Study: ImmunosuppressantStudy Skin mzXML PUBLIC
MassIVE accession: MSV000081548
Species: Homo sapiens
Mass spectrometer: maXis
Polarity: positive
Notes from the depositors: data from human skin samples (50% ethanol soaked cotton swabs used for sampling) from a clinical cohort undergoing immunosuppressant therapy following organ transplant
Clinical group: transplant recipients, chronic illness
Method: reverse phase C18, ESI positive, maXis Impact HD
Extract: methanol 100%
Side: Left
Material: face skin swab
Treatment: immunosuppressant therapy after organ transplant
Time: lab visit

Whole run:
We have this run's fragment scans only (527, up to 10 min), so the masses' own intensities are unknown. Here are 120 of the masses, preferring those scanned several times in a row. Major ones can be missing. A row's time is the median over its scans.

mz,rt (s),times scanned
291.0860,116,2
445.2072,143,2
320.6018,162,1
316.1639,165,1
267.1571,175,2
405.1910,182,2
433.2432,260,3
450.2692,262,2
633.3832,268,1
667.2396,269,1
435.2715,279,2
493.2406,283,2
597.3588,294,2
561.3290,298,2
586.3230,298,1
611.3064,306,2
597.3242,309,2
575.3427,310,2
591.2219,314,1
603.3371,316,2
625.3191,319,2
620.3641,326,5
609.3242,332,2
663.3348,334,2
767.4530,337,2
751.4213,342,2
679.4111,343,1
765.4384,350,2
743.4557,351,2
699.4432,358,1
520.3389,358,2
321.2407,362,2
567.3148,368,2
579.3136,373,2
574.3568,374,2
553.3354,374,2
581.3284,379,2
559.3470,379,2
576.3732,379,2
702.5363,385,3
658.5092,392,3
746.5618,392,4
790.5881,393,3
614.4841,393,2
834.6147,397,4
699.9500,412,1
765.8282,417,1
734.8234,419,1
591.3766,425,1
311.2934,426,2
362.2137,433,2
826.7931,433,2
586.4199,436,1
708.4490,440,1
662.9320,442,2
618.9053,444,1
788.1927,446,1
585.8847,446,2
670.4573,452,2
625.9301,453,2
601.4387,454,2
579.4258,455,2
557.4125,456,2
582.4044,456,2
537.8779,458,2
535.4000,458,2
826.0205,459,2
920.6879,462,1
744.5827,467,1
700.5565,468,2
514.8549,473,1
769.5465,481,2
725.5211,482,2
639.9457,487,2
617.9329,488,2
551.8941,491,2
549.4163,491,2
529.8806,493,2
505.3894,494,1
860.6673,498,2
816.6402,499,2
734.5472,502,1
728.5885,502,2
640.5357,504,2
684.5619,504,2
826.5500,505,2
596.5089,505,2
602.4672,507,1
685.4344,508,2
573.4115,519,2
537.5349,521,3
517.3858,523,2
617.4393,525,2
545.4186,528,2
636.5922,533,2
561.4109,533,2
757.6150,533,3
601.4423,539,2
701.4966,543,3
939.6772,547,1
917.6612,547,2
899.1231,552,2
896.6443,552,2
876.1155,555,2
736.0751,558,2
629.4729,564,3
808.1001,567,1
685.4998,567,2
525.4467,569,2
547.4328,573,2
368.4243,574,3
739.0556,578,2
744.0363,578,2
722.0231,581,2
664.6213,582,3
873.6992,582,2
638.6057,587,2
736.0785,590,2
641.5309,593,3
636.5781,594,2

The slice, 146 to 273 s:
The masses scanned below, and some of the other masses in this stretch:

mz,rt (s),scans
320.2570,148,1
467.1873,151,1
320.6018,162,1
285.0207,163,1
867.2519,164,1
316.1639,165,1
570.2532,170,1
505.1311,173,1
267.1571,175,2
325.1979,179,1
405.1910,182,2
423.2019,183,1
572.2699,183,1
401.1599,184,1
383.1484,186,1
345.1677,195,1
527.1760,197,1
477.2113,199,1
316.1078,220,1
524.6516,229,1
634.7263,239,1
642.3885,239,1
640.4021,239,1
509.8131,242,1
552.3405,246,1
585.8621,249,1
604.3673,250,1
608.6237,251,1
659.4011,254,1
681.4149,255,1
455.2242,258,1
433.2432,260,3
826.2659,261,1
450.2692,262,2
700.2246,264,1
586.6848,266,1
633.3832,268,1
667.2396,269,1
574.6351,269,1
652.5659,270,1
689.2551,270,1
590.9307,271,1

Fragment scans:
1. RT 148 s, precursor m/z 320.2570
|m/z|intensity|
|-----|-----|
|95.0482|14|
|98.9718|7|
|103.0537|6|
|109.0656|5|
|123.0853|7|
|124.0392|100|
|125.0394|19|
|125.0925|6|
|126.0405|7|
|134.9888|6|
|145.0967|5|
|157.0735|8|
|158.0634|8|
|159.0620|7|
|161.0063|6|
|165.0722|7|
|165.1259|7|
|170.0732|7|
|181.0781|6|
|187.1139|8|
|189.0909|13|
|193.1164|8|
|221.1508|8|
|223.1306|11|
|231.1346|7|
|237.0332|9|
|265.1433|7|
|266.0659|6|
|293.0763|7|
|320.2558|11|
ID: Tentative composition C20H34NO2+. (p = 0.79).
Peak assignments:
  320.2558 C20H34NO2+ precursor
  124.0392 C6H6NO2+
  109.0656 C7H9O+
  103.0537 C8H7+
  95.0482 C6H7O+

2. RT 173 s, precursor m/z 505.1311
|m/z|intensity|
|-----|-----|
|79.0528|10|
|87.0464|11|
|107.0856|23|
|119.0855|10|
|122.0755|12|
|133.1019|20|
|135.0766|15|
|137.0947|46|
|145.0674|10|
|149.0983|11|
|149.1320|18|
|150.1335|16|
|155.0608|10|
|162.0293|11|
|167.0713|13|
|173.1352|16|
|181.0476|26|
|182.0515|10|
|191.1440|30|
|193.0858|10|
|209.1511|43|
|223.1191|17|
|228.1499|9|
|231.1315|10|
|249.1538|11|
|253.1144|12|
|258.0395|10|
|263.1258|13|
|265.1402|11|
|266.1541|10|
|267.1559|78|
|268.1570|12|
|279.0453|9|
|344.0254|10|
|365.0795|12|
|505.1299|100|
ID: Tentative composition C22H26NaO12+. Another ion of the same compound would help confirm this.

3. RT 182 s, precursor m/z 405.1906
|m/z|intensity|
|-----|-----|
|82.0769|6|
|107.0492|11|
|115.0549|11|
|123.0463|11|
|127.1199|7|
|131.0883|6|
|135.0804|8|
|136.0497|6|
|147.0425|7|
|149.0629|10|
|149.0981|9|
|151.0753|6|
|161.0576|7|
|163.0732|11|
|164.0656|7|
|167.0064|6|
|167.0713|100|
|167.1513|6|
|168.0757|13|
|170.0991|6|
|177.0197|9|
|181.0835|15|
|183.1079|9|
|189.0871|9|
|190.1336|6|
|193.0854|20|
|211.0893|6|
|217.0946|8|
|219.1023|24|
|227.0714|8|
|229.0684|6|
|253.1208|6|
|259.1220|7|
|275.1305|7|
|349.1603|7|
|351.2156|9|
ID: Ion formula C22H29O7+; adduct and structure open. (p = 0.96).
Peak assignments:
  253.1208 C17H17O2+
  227.0714 C14H11O3+
  219.1023 C13H15O3+
  193.0854 C11H13O3+
  167.0713 C9H11O3+
  151.0753 C9H11O2+
  135.0804 C9H11O+
  115.0549 C9H7+
  107.0492 C7H7O+

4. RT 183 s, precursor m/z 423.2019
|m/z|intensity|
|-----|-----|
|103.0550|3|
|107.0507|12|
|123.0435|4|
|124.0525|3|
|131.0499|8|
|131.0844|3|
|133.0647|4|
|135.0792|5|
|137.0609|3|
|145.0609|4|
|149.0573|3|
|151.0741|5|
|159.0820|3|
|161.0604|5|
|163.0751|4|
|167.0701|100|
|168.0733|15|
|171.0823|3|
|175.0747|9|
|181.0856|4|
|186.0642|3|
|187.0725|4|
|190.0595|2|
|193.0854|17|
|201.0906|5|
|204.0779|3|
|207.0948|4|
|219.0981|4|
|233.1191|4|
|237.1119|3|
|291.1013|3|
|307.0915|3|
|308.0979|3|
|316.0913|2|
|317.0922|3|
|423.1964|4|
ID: [M+H]+ of C22H30O8; best candidate, uncertain: 5,5'-Dimethoxysecoisolariciresinol, COc1cc(CC(CO)C(CO)Cc2cc(OC)c(O)c(OC)c2)cc(OC)c1O. (p = 0.55).
Peak assignments:
  201.0906 C13H13O2+
  193.0854 C11H13O3+
  175.0747 C11H11O2+
  167.0701 C9H11O3+
  163.0751 C10H11O2+
  161.0604 C10H9O2+
  131.0499 C9H7O+
Chance of each structure for C22H30O8 [M+H]+:
  5,5'-Dimethoxysecoisolariciresinol, COc1cc(CC(CO)C(CO)Cc2cc(OC)c(O)c(OC)c2)cc(OC)c1O: 0.55
  COc1cc(CC(O)C(O)CC(O)CCc2cc(OC)c(O)c(OC)c2)ccc1O: 0.04
  not listed: 0.41

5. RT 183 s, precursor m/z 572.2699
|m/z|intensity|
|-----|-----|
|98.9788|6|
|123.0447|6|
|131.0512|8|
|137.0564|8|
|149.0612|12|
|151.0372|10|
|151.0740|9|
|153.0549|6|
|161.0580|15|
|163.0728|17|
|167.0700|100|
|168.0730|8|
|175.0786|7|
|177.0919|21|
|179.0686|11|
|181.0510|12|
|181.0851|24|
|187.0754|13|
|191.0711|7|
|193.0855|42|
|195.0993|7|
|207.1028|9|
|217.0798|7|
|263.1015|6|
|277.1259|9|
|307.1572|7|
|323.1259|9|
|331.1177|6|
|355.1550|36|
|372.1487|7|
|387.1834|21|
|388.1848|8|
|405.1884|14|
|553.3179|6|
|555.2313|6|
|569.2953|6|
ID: Ion C27H42NO12+, likely [M+NH4]+ of C27H38O12; structure open. A better scan would help confirm this. (p = 0.84).
Peak assignments:
  405.1884 C22H29O7+
  372.1487 C13H26NO11+
  207.1028 C12H15O3+
  193.0855 C11H13O3+
  191.0711 C11H11O3+
  187.0754 C12H11O2+
  181.0851 C10H13O3+
  177.0919 C11H13O2+
  167.0700 C9H11O3+
  153.0549 C8H9O3+
  123.0447 C7H7O2+
Chance of each structure for C27H38O12 [M+NH4]+:
  Ssioriside, COc1cc(CC(CO)C(COC2OCC(O)C(O)C2O)Cc2cc(OC)c(O)c(OC)c2)cc(OC)c1O: 0.19
  COc1cc(C(O)C(CO)Oc2c(OC)cc(CCCO)cc2OC)ccc1OC1OC(C)C(O)C(O)C1O: 0.04
  COc1cc(C(O)C(CO)Oc2c(CO)cc(CCCO)cc2OC)ccc1OC1OC(C)C(O)C(O)C1O: 0.03
  not listed: 0.74

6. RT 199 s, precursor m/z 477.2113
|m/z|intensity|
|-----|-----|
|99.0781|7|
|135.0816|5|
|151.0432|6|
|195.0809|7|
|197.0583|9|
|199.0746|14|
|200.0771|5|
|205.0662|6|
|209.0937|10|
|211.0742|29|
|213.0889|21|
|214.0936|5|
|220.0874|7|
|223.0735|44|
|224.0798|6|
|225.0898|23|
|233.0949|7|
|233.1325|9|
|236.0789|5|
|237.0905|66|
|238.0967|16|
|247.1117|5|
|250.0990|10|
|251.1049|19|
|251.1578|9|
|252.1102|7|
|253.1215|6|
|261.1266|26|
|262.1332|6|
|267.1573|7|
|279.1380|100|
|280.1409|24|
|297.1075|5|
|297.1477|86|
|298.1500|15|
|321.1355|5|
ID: Ion C25H33O9+, likely [M+H]+ of C25H32O9; structure open. (p = 0.97).
Peak assignments:
  321.1355 C17H21O6+
  297.1477 C19H21O3+
  279.1380 C19H19O2+
  261.1266 C19H17O+
  253.1215 C17H17O2+
  250.0990 C17H14O2+•
  247.1117 C18H15O+
  237.0905 C16H13O2+
  233.1325 C18H17+
  233.0949 C17H13O+
  225.0898 C15H13O2+
  211.0742 C14H11O2+
  205.0662 C15H9O+
  199.0746 C13H11O2+
  195.0809 C14H11O+
  135.0816 C9H11O+

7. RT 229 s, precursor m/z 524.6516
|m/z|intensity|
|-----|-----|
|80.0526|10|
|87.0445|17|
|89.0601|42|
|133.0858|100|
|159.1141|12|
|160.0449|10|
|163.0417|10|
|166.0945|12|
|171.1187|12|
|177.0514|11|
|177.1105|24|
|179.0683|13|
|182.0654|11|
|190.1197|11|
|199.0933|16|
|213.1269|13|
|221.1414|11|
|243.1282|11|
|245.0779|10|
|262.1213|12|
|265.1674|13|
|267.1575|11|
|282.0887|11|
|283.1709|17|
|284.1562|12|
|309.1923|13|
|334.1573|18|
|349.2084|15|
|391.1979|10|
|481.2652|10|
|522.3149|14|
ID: Small ions: 89.0601 C4H9O2+, 87.0445 C4H7O2+. Often a marker: 89.0601 (polyethylene glycol unit); isomers are possible. Formula: undetermined. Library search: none.

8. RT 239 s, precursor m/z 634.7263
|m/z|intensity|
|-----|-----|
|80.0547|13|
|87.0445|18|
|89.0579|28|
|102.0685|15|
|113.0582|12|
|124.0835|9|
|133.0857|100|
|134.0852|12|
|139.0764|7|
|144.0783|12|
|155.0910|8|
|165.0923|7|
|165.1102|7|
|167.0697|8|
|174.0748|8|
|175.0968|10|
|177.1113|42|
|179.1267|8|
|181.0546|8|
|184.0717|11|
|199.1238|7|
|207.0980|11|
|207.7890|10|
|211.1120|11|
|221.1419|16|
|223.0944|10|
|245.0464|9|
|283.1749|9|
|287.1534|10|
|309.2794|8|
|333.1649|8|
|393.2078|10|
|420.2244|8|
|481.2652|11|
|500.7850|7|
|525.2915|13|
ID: Small ions: 139.0764 C8H11O2+, 87.0445 C4H7O2+. Formula: undetermined. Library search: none.

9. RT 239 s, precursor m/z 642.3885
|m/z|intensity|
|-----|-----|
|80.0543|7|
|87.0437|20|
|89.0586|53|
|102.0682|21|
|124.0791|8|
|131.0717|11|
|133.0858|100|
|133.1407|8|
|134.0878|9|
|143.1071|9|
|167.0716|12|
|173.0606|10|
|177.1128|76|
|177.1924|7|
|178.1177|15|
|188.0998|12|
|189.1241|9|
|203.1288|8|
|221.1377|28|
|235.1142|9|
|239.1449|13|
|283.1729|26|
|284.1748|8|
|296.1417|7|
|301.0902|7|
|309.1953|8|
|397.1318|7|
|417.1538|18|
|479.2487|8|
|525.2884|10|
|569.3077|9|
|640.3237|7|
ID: Small ions: 143.1071 C8H15O2+, 87.0437 C4H7O2+. Formula: undetermined. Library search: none.

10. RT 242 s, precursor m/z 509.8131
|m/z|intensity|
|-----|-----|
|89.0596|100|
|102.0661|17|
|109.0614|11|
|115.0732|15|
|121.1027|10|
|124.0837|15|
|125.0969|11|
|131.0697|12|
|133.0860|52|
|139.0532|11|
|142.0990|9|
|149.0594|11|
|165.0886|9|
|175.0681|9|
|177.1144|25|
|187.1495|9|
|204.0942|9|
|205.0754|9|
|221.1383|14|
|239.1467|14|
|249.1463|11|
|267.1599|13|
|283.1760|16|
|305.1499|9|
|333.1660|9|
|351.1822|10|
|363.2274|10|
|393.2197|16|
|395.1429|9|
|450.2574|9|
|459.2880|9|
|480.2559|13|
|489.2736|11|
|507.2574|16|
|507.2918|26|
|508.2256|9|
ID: Small ions: 125.0969 C8H13O+, 89.0596 C4H9O2+. Often a marker: 89.0596 (polyethylene glycol unit); isomers are possible. Formula: undetermined. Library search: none.

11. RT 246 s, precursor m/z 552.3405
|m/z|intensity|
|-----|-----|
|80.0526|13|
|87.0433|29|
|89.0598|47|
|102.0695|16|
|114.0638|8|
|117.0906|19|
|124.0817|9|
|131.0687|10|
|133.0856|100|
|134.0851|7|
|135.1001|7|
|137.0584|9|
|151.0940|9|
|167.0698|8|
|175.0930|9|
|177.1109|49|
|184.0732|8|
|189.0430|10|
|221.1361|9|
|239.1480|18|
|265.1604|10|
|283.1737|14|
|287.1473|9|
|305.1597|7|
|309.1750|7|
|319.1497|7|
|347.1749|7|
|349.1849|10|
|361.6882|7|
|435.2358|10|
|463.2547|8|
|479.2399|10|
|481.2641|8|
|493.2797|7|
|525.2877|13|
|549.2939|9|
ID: Small ions: 89.0598 C4H9O2+, 87.0433 C4H7O2+. Often a marker: 89.0598 (polyethylene glycol unit); isomers are possible. Formula: undetermined. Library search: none.

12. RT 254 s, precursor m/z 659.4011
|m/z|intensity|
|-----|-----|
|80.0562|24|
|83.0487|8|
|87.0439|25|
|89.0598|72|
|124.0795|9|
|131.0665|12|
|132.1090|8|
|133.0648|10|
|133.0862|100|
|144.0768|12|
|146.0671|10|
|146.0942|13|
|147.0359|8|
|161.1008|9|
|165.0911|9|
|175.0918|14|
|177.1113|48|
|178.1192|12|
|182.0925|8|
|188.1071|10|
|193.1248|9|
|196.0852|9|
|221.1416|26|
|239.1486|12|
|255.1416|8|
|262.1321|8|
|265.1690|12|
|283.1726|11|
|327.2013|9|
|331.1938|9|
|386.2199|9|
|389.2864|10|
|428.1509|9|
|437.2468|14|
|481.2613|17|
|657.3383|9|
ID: Tentative composition C34H59O12+. (p = 0.64).
Peak assignments:
  327.2013 C14H31O8+
  239.1486 C10H23O6+
  165.0911 C10H13O2+
  133.0648 C9H9O+
  89.0598 C4H9O2+
  87.0439 C4H7O2+
  83.0487 C5H7O+

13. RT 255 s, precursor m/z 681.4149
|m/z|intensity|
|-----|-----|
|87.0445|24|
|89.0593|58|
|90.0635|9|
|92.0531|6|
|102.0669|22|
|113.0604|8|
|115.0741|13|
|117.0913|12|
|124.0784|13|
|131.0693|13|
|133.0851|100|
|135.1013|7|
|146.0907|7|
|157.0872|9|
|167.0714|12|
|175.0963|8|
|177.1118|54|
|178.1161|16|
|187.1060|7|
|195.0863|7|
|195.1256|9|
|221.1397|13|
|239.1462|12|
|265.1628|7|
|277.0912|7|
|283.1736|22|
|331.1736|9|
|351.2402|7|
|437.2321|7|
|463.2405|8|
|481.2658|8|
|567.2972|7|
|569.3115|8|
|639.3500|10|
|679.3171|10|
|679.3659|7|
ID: Small ions: 167.0714 C9H11O3+, 135.1013 C6H15O3+, 113.0604 C6H9O2+, 89.0593 C4H9O2+, 87.0445 C4H7O2+. Often a marker: 89.0593 (polyethylene glycol unit); isomers are possible. Formula: undetermined. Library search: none.

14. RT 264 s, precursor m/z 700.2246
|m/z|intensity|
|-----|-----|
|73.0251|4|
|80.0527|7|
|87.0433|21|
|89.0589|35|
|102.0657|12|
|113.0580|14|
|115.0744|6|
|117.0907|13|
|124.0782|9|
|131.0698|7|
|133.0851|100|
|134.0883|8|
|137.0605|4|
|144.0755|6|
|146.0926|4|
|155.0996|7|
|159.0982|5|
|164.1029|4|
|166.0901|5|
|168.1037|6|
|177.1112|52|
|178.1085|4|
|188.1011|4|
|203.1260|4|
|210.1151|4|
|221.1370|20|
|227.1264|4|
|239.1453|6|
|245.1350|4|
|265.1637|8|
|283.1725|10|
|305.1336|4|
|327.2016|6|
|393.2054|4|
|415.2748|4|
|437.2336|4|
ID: Small ions: 102.0657 C3H8N3O+, 89.0589 C4H9O2+, 87.0433 C4H7O2+. Often a marker: 89.0589 (polyethylene glycol unit); isomers are possible. Formula: undetermined. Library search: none.

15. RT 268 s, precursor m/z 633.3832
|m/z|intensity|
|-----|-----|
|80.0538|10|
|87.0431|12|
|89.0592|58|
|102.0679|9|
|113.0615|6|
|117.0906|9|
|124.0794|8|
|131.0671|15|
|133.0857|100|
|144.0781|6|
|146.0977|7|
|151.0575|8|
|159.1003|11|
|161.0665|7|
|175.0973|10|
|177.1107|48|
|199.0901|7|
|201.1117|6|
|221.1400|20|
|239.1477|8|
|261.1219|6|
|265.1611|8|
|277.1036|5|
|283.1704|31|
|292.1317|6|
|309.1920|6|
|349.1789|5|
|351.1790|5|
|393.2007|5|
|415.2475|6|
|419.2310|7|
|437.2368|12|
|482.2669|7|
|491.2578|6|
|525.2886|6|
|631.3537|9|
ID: Tentative composition C32H57O12+. (p = 0.80).
Peak assignments:
  525.2886 C24H45O12+
  437.2368 C20H37O10+
  309.1920 C14H29O7+
  283.1704 C19H23O2+
  239.1477 C10H23O6+
  201.1117 C10H17O4+
  175.0973 C8H15O4+
  117.0906 C6H13O2+
  89.0592 C4H9O2+
  87.0431 C4H7O2+

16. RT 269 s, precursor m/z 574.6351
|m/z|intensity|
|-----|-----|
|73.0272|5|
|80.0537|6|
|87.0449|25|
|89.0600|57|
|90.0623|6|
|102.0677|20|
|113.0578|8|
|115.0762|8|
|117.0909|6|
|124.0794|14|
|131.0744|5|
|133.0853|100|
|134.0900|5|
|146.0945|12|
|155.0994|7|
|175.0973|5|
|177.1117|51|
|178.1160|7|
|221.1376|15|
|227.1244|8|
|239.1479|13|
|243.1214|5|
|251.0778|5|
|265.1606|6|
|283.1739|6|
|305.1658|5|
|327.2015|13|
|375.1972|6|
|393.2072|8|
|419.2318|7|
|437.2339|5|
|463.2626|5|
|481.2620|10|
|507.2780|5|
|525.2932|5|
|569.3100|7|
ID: Small ions: 115.0762 C6H11O2+, 89.0600 C4H9O2+, 87.0449 C4H7O2+. Often a marker: 89.0600 (polyethylene glycol unit); isomers are possible. Formula: undetermined. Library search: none.

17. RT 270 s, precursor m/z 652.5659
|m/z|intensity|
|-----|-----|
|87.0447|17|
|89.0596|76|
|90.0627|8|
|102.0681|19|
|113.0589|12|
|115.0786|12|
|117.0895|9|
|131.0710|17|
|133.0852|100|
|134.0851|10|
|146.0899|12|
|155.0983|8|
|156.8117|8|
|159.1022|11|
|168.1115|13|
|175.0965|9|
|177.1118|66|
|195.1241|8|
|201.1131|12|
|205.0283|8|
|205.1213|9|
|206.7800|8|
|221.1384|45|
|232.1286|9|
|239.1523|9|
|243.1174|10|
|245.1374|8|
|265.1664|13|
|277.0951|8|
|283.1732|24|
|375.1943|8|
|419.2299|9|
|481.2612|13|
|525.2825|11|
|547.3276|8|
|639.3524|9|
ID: Small ions: 159.1022 C8H15O3+, 131.0710 C6H11O3+, 89.0596 C4H9O2+, 87.0447 C4H7O2+. Often a marker: 89.0596 (polyethylene glycol unit); isomers are possible. Formula: undetermined. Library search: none.

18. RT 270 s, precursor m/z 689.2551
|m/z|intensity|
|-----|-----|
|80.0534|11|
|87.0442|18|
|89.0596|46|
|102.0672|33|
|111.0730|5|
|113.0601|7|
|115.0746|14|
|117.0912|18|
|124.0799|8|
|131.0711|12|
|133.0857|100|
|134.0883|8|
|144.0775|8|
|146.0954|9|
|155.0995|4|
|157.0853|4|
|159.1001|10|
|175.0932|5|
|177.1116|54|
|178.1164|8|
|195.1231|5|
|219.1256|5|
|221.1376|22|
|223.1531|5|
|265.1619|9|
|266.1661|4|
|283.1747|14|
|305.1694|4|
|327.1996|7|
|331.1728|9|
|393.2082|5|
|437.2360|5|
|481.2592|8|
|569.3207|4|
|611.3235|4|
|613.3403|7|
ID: Small ions: 131.0711 C6H11O3+, 113.0601 C6H9O2+, 89.0596 C4H9O2+, 87.0442 C4H7O2+. Often a marker: 89.0596 (polyethylene glycol unit); isomers are possible. Formula: undetermined. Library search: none.

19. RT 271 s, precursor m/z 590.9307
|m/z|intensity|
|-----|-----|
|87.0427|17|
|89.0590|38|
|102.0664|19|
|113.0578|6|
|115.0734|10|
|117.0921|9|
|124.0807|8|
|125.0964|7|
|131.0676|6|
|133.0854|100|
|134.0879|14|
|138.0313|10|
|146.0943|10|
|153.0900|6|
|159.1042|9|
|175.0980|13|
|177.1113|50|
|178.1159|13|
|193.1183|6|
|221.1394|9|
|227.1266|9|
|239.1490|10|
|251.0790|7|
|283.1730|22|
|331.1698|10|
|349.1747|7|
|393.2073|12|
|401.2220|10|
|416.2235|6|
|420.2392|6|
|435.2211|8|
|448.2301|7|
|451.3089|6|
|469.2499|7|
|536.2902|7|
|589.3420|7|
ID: Small ions: 125.0964 C8H13O+, 89.0590 C4H9O2+. Often a marker: 89.0590 (polyethylene glycol unit); isomers are possible. Formula: undetermined. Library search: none.

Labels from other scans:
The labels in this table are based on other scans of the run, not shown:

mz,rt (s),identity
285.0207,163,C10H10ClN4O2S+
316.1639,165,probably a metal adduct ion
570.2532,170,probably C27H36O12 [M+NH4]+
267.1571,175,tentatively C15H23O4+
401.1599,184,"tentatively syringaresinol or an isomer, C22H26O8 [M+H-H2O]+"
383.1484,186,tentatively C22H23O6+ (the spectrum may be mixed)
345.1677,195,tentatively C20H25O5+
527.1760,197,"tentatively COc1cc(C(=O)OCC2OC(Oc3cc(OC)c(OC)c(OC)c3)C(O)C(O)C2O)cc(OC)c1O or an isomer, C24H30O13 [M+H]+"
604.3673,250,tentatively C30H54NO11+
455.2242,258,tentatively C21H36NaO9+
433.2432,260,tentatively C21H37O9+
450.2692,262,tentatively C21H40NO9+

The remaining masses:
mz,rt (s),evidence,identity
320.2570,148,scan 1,tentatively C20H34NO2+
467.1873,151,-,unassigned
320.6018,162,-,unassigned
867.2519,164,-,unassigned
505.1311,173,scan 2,tentatively C22H26NaO12+
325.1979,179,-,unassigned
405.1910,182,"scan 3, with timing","probably [M+H-H2O]+ of the molecule that gives 423.2019 (tentatively 5,5'-Dimethoxysecoisolariciresinol)"
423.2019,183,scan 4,"tentatively 5,5'-Dimethoxysecoisolariciresinol, C22H30O8 [M+H]+"
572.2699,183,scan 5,probably C27H38O12 [M+NH4]+
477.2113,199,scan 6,probably C25H32O9 [M+H]+
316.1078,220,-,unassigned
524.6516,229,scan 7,unassigned
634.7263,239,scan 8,unassigned
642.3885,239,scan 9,unassigned
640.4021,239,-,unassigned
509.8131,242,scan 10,unassigned
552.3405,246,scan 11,unassigned
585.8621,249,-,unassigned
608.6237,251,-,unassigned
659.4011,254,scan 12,tentatively C34H59O12+
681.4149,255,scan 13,unassigned
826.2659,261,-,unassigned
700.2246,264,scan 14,unassigned
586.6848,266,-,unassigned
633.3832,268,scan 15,tentatively C32H57O12+
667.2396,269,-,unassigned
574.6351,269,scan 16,unassigned
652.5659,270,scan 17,unassigned
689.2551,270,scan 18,unassigned
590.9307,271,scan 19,unassigned

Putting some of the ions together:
- At 183 s, 2 masses probably come from one molecule, tentatively 5,5'-Dimethoxysecoisolariciresinol (C22H30O8): 423.2019 [M+H]+ and 405.1910 [M+H-H2O]+.